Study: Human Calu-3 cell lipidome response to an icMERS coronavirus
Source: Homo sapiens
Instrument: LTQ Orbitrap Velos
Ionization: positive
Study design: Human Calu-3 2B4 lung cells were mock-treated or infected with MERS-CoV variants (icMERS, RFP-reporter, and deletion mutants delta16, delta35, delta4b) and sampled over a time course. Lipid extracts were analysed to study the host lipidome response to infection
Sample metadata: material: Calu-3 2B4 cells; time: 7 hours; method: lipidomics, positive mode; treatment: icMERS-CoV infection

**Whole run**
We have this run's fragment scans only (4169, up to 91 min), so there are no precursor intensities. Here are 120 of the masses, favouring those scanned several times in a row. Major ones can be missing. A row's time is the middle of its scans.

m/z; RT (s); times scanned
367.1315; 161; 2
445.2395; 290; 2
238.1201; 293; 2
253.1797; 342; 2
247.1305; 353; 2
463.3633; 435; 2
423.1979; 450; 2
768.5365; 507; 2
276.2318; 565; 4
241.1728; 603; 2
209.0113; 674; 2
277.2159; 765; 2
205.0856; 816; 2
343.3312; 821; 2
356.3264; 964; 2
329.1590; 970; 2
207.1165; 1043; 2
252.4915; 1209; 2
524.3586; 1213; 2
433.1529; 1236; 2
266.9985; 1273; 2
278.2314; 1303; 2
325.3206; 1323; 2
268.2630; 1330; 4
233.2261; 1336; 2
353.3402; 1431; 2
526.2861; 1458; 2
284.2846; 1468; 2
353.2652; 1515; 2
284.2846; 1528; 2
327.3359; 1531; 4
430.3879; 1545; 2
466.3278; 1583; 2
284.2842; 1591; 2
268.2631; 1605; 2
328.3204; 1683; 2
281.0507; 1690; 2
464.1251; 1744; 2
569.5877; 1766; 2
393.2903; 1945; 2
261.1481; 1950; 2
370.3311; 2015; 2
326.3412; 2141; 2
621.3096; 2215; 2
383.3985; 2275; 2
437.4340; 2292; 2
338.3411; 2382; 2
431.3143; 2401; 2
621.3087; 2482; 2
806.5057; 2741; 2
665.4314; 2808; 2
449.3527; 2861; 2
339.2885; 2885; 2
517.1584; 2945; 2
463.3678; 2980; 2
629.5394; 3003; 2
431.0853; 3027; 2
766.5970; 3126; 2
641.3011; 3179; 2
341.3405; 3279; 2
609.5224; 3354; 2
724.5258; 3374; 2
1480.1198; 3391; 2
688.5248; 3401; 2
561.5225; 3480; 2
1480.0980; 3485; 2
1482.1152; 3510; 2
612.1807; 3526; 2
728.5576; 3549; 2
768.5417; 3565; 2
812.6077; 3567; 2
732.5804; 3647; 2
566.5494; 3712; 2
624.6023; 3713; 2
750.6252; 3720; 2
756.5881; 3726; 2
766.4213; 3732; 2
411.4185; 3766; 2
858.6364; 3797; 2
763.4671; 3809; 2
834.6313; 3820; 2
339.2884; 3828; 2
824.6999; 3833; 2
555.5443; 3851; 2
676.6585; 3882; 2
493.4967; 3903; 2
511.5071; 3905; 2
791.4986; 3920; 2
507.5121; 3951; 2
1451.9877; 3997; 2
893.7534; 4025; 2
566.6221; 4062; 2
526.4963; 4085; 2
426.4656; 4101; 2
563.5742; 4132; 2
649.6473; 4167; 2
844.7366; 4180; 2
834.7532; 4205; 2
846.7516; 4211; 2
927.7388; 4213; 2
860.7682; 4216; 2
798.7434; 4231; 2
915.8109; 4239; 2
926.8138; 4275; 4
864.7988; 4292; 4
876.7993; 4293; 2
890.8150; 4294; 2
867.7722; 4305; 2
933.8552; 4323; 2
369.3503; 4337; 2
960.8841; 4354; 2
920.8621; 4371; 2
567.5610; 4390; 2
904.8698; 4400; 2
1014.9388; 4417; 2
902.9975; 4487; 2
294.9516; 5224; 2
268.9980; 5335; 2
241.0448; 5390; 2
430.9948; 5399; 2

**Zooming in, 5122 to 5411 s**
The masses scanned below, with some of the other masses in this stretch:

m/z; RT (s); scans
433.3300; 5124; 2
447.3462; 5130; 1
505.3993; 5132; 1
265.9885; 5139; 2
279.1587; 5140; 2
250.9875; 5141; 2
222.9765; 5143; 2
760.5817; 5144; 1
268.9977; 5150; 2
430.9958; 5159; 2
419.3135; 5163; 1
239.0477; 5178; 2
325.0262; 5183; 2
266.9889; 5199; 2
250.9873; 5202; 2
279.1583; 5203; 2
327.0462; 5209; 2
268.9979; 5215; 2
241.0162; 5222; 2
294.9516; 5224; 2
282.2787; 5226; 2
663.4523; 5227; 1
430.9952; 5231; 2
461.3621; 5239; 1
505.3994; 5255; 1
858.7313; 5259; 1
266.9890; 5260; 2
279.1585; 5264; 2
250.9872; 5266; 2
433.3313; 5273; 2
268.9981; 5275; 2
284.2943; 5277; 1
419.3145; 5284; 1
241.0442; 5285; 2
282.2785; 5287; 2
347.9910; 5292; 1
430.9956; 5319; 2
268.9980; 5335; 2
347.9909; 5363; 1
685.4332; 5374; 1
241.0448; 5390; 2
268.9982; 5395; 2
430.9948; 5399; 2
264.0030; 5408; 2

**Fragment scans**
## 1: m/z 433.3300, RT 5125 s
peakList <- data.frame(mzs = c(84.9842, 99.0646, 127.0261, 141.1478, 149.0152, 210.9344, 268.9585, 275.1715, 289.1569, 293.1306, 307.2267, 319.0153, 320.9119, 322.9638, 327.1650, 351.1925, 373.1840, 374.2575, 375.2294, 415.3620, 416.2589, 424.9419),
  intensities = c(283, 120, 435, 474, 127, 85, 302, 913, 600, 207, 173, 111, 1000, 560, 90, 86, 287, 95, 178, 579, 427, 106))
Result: Tentative composition C27H45O4+. Some main peaks are unassigned, so the spectrum may be mixed.

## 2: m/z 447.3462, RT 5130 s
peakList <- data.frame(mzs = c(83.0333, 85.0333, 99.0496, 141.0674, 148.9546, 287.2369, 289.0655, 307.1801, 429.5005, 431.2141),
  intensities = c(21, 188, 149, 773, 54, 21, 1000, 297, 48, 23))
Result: Tentative composition C28H47O4+. This scan alone may not settle the call. Some main peaks are unassigned, so the spectrum may be mixed.

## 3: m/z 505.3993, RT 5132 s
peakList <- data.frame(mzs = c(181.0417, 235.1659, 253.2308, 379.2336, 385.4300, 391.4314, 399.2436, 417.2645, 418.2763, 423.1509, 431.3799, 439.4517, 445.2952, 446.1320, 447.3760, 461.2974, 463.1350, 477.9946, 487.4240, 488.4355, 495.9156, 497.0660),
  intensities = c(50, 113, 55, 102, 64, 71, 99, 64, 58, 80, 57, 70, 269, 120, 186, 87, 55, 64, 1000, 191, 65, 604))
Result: Tentative composition C30H53N2O4+. This scan alone may not settle the call.

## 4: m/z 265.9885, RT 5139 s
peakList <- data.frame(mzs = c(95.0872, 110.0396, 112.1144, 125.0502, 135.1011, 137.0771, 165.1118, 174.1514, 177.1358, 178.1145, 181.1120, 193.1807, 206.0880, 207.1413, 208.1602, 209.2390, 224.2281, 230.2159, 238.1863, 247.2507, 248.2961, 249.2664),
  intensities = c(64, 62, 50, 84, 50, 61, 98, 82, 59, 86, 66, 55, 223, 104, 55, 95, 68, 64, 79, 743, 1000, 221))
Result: Reads as inorganic or metal-containing ion. This scan alone may not settle the call. Estimated probability 0.78.

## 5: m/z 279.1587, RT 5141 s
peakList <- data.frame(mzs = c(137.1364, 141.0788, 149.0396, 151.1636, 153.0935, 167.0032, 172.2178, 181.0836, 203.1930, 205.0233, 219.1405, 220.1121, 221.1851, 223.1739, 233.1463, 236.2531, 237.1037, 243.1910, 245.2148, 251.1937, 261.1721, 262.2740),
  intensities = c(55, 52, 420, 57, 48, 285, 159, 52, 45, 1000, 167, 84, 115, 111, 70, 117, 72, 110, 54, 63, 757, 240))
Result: The ion is C16H23O4+. This scan alone may not settle the call. Some main peaks are unassigned, so the spectrum may be mixed.

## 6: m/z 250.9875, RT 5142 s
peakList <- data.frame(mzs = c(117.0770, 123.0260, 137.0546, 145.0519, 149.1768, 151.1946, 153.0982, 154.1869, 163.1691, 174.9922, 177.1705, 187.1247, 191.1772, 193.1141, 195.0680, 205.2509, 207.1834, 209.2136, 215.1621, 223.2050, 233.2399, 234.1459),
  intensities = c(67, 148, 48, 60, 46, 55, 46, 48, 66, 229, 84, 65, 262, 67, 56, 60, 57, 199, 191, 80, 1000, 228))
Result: Reads as inorganic or metal-containing ion. This scan alone may not settle the call. Estimated probability 0.78.

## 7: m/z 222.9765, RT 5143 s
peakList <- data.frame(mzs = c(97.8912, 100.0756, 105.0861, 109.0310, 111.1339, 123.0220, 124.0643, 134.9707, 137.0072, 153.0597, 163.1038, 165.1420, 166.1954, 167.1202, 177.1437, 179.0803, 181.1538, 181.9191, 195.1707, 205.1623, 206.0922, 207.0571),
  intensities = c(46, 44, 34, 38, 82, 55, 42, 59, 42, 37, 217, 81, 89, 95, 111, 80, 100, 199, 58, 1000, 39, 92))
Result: Reads as inorganic or metal-containing ion. This scan alone may not settle the call. Estimated probability 0.78.

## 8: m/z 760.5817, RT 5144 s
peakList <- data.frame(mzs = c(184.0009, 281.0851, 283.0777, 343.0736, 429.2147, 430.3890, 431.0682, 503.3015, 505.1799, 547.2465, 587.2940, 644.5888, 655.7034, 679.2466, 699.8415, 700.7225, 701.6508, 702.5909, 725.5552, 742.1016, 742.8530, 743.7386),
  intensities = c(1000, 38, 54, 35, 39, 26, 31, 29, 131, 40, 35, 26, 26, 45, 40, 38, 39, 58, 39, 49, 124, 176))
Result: A weak lead: PC 34:1, C42H82NO8P, [M+H]+. Estimated probability 0.65.
Peaks:
- 184.0009 C3H7NO6P+

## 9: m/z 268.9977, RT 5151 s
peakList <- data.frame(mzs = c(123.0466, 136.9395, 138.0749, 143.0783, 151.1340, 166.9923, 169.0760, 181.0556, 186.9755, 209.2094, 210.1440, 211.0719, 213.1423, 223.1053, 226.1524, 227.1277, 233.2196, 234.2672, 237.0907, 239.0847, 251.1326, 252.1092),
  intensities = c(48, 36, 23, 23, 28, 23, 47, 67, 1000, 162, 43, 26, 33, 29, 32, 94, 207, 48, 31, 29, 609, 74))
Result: Probably not a sample metabolite as such: salt cluster ion, C6H9O6Na4+. This scan alone may not settle the call. Estimated probability 0.95.

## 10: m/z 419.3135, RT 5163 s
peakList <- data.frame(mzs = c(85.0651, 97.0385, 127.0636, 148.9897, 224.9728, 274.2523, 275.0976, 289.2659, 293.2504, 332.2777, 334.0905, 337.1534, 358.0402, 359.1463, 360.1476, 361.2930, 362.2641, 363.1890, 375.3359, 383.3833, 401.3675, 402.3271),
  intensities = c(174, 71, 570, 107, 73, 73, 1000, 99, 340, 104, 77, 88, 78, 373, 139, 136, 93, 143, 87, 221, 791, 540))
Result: Tentative composition C26H43O4+. This scan alone may not settle the call.

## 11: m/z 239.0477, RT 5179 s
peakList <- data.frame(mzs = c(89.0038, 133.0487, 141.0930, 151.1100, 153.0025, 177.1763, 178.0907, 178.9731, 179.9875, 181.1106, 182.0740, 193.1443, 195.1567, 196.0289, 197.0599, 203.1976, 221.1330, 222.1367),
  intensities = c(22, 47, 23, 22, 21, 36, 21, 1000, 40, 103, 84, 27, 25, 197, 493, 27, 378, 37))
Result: Reads as inorganic or metal-containing ion. This scan alone may not settle the call. Estimated probability 0.78.

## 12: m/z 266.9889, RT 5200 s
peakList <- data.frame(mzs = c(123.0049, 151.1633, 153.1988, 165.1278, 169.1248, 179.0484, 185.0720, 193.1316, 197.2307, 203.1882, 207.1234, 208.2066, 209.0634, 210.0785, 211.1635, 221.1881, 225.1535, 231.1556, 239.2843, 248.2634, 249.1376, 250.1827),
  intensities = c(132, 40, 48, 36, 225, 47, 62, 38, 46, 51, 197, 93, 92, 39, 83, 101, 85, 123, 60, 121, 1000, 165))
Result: Reads as inorganic or metal-containing ion. This scan alone may not settle the call. Estimated probability 0.78.

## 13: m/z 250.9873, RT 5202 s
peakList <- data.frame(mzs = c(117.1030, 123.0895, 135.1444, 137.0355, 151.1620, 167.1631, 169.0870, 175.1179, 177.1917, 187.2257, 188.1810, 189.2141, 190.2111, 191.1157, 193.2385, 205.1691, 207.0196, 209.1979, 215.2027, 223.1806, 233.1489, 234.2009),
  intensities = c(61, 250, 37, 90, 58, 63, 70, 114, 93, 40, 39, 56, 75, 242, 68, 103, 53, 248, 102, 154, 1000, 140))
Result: Reads as inorganic or metal-containing ion. This scan alone may not settle the call. Estimated probability 0.78.

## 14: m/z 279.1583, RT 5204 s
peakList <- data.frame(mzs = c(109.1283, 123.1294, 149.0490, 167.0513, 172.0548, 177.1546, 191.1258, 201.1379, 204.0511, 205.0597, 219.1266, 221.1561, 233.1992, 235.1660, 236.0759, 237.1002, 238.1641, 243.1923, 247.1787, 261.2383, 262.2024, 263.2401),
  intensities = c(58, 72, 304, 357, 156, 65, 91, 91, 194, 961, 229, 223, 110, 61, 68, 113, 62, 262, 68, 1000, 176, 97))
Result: The ion is C16H23O4+. This scan alone may not settle the call. Some main peaks are unassigned, so the spectrum may be mixed.

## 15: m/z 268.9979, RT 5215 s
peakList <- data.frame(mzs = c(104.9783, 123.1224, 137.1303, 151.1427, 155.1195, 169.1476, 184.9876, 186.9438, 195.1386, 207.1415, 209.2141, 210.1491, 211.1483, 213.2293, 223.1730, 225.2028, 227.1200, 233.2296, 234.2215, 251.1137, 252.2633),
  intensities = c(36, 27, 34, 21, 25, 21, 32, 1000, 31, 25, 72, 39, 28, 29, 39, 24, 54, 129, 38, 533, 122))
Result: Probably not a sample metabolite as such: salt cluster ion, C6H9O6Na4+. This scan alone may not settle the call. Estimated probability 0.95.

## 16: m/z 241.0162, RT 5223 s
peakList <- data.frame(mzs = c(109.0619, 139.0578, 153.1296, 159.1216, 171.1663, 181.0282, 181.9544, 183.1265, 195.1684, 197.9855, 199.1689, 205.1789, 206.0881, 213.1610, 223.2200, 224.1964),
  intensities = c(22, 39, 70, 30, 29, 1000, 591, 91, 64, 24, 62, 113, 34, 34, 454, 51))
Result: Reads as inorganic or metal-containing ion. This scan alone may not settle the call. Estimated probability 0.78.

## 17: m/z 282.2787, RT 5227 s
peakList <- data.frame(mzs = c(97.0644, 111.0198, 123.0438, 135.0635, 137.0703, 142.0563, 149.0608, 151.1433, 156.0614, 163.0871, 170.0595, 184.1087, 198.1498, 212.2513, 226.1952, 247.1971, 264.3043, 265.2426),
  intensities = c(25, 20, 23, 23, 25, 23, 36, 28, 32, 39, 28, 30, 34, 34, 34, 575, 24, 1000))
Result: The ion is C18H36NO+. This scan alone may not settle the call.

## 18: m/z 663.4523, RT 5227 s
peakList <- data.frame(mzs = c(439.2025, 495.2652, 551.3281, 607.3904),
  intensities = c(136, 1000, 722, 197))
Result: [M+H]+ of C42H63O4P; best candidate, uncertain: Tris(2,4-di-tert-butylphenyl)phosphate, CC(C)(C)c1ccc(OP(=O)(Oc2ccc(C(C)(C)C)cc2C(C)(C)C)Oc2ccc(C(C)(C)C)cc2C(C)(C)C)c(C(C)(C)C)c1. Estimated probability 0.54.
Chance of each structure for C42H63O4P [M+H]+:
- Tris(2,4-di-tert-butylphenyl)phosphate, CC(C)(C)c1ccc(OP(=O)(Oc2ccc(C(C)(C)C)cc2C(C)(C)C)Oc2ccc(C(C)(C)C)cc2C(C)(C)C)c(C(C)(C)C)c1, p=0.54
- tris(3,5-ditert-butylphenyl) phosphate, CC(C)(C)c1cc(OP(=O)(Oc2cc(C(C)(C)C)cc(C(C)(C)C)c2)Oc2cc(C(C)(C)C)cc(C(C)(C)C)c2)cc(C(C)(C)C)c1, p=0.04
- not listed, p=0.42
Peaks:
- 607.3904 C38H56O4P+
- 551.3281 C34H48O4P+
- 495.2652 C30H40O4P+
- 439.2025 C26H32O4P+

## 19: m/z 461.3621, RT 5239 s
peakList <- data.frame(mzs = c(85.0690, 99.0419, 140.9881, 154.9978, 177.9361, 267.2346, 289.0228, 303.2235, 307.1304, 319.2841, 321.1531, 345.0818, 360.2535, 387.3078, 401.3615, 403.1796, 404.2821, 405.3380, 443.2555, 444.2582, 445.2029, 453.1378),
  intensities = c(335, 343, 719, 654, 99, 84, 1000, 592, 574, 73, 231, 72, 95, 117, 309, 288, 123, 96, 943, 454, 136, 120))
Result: Tentative composition C29H49O4+. This scan alone may not settle the call. Some main peaks are unassigned, so the spectrum may be mixed.

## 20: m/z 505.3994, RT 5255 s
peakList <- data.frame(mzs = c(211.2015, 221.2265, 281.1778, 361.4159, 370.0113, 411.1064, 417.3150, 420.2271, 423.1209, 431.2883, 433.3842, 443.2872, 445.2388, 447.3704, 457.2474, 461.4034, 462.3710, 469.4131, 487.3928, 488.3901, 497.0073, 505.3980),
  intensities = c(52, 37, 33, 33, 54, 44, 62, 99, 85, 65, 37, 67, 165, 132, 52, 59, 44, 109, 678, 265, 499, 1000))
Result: Tentative composition C30H53N2O4+. This scan alone may not settle the call.

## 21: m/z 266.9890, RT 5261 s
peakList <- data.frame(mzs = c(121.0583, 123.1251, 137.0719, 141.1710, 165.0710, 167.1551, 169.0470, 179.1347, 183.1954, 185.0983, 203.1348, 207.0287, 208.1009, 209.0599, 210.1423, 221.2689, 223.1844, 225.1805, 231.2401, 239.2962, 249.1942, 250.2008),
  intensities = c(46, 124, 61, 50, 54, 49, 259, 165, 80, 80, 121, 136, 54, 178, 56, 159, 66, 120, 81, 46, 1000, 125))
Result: Reads as inorganic or metal-containing ion. This scan alone may not settle the call. Estimated probability 0.78.

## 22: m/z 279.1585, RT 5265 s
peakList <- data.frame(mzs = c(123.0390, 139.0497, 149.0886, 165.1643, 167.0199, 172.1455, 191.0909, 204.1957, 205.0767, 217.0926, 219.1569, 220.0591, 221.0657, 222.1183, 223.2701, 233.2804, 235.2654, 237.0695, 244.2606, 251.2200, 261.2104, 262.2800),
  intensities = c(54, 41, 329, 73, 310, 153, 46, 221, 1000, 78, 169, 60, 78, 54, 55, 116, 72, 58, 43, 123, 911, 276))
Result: The ion is C16H23O4+. This scan alone may not settle the call. Some main peaks are unassigned, so the spectrum may be mixed.

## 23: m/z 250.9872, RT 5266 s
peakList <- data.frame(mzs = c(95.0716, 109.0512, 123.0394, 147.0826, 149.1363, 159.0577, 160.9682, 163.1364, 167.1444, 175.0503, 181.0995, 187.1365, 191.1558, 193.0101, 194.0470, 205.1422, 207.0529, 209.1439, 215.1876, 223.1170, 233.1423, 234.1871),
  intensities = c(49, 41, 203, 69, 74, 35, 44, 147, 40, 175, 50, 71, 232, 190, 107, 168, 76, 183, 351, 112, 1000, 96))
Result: Reads as inorganic or metal-containing ion. This scan alone may not settle the call. Estimated probability 0.78.

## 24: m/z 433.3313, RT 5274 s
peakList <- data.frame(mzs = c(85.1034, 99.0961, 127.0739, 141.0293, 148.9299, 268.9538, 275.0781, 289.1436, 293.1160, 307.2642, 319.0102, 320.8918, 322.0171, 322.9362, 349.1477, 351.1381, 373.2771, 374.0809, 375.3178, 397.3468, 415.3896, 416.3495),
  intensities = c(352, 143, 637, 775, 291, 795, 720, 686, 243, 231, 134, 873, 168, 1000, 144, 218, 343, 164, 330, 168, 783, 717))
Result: Tentative composition C27H45O4+. This scan alone may not settle the call. Some main peaks are unassigned, so the spectrum may be mixed.

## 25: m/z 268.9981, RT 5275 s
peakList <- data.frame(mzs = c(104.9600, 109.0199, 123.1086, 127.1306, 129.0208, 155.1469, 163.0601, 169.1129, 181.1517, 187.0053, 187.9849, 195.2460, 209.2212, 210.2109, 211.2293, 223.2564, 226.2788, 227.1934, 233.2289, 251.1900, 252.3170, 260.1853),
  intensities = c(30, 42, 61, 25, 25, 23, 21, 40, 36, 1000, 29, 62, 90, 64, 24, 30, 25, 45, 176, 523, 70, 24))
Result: Probably not a sample metabolite as such: salt cluster ion, C6H9O6Na4+. This scan alone may not settle the call. Estimated probability 0.95.

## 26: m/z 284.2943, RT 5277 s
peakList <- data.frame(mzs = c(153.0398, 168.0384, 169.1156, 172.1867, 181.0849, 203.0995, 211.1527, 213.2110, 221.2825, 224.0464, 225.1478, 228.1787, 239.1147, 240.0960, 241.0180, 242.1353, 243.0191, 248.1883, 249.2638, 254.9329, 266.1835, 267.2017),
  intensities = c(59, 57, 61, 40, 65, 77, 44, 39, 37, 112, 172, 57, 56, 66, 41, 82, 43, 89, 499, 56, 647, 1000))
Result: Tentative composition C18H38NO+.

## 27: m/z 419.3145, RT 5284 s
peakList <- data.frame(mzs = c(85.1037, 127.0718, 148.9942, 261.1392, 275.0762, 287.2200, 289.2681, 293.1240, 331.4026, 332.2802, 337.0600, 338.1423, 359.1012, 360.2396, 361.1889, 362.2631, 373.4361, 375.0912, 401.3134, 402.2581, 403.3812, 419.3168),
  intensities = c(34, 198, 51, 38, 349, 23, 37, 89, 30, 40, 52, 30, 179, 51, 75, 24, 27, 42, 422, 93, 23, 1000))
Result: Tentative composition C26H43O4+. This scan alone may not settle the call. Some main peaks are unassigned, so the spectrum may be mixed.

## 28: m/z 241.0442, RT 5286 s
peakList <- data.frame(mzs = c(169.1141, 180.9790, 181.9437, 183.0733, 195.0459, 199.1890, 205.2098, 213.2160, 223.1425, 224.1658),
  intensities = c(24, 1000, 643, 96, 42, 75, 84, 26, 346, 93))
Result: Reads as inorganic or metal-containing ion. This scan alone may not settle the call. Estimated probability 0.76.

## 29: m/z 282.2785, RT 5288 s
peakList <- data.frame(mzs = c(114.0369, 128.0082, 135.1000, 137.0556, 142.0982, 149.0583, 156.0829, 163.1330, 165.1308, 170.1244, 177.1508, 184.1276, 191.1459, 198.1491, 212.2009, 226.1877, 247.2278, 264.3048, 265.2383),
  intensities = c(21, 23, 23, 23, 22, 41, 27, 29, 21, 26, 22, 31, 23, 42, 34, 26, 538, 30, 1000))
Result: Tentative composition C18H36NO+. This scan alone may not settle the call.

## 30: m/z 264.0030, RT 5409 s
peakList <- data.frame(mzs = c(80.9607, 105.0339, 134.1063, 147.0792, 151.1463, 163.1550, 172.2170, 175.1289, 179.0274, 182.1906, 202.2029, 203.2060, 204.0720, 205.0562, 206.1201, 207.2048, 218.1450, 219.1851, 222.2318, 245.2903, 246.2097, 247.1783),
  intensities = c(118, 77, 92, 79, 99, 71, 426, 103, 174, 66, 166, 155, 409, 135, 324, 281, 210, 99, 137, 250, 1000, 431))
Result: Reads as inorganic or metal-containing ion. This scan alone may not settle the call. Estimated probability 0.78.

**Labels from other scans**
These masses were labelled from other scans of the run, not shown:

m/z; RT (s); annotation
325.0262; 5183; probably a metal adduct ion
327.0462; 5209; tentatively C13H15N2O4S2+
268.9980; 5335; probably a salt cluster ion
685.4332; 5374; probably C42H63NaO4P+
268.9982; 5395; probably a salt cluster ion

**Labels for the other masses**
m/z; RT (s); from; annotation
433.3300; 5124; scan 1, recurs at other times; tentatively C27H45O4+ (the spectrum may be mixed) (perhaps background, or a peak's tail)
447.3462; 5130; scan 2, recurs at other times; tentatively C28H47O4+ (the spectrum may be mixed) (perhaps background, or a peak's tail)
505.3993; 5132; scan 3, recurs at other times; tentatively C30H53N2O4+ (perhaps background, or a peak's tail)
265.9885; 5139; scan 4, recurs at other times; probably an inorganic or metal-containing ion (perhaps background, or a peak's tail)
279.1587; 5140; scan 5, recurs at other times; probably C16H23O4+ (the spectrum may be mixed) (perhaps background, or a peak's tail)
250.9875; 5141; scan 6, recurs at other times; probably an inorganic or metal-containing ion (perhaps background, or a peak's tail)
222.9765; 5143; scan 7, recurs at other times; probably an inorganic or metal-containing ion (perhaps background, or a peak's tail)
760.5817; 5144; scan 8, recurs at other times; tentatively PC 34:1, C42H82NO8P [M+H]+ (perhaps background, or a peak's tail)
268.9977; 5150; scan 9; probably a salt cluster ion
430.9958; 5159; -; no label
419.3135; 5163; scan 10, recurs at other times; tentatively C26H43O4+ (perhaps background, or a peak's tail)
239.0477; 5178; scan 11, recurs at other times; probably an inorganic or metal-containing ion (perhaps background, or a peak's tail)
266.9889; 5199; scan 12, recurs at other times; probably an inorganic or metal-containing ion (perhaps background, or a peak's tail)
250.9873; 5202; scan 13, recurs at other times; probably an inorganic or metal-containing ion (perhaps background, or a peak's tail)
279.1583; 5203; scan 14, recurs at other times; probably C16H23O4+ (the spectrum may be mixed) (perhaps background, or a peak's tail)
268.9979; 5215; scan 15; probably a salt cluster ion
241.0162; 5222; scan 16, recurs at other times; probably an inorganic or metal-containing ion (perhaps background, or a peak's tail)
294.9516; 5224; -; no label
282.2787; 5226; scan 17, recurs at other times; probably C18H36NO+ (perhaps background, or a peak's tail)
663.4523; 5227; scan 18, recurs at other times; tentatively Tris(2,4-di-tert-butylphenyl)phosphate, C42H63O4P [M+H]+, usually a lab contaminant (perhaps background, or a peak's tail)
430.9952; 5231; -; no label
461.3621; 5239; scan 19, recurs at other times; tentatively C29H49O4+ (the spectrum may be mixed) (perhaps background, or a peak's tail)
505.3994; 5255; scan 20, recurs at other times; tentatively C30H53N2O4+ (perhaps background, or a peak's tail)
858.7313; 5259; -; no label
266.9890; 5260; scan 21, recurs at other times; probably an inorganic or metal-containing ion (perhaps background, or a peak's tail)
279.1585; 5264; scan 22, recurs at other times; probably C16H23O4+ (the spectrum may be mixed) (perhaps background, or a peak's tail)
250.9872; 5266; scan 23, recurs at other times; probably an inorganic or metal-containing ion (perhaps background, or a peak's tail)
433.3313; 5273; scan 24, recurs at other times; tentatively C27H45O4+ (the spectrum may be mixed) (perhaps background, or a peak's tail)
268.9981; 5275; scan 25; probably a salt cluster ion
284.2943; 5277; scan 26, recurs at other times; tentatively C18H38NO+ (perhaps background, or a peak's tail)
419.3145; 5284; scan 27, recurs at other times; tentatively C26H43O4+ (the spectrum may be mixed) (perhaps background, or a peak's tail)
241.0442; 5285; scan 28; probably an inorganic or metal-containing ion
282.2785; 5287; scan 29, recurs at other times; tentatively C18H36NO+ (perhaps background, or a peak's tail)
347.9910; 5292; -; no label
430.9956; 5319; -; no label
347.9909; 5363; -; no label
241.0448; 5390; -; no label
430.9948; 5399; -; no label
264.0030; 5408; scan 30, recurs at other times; probably an inorganic or metal-containing ion (perhaps background, or a peak's tail)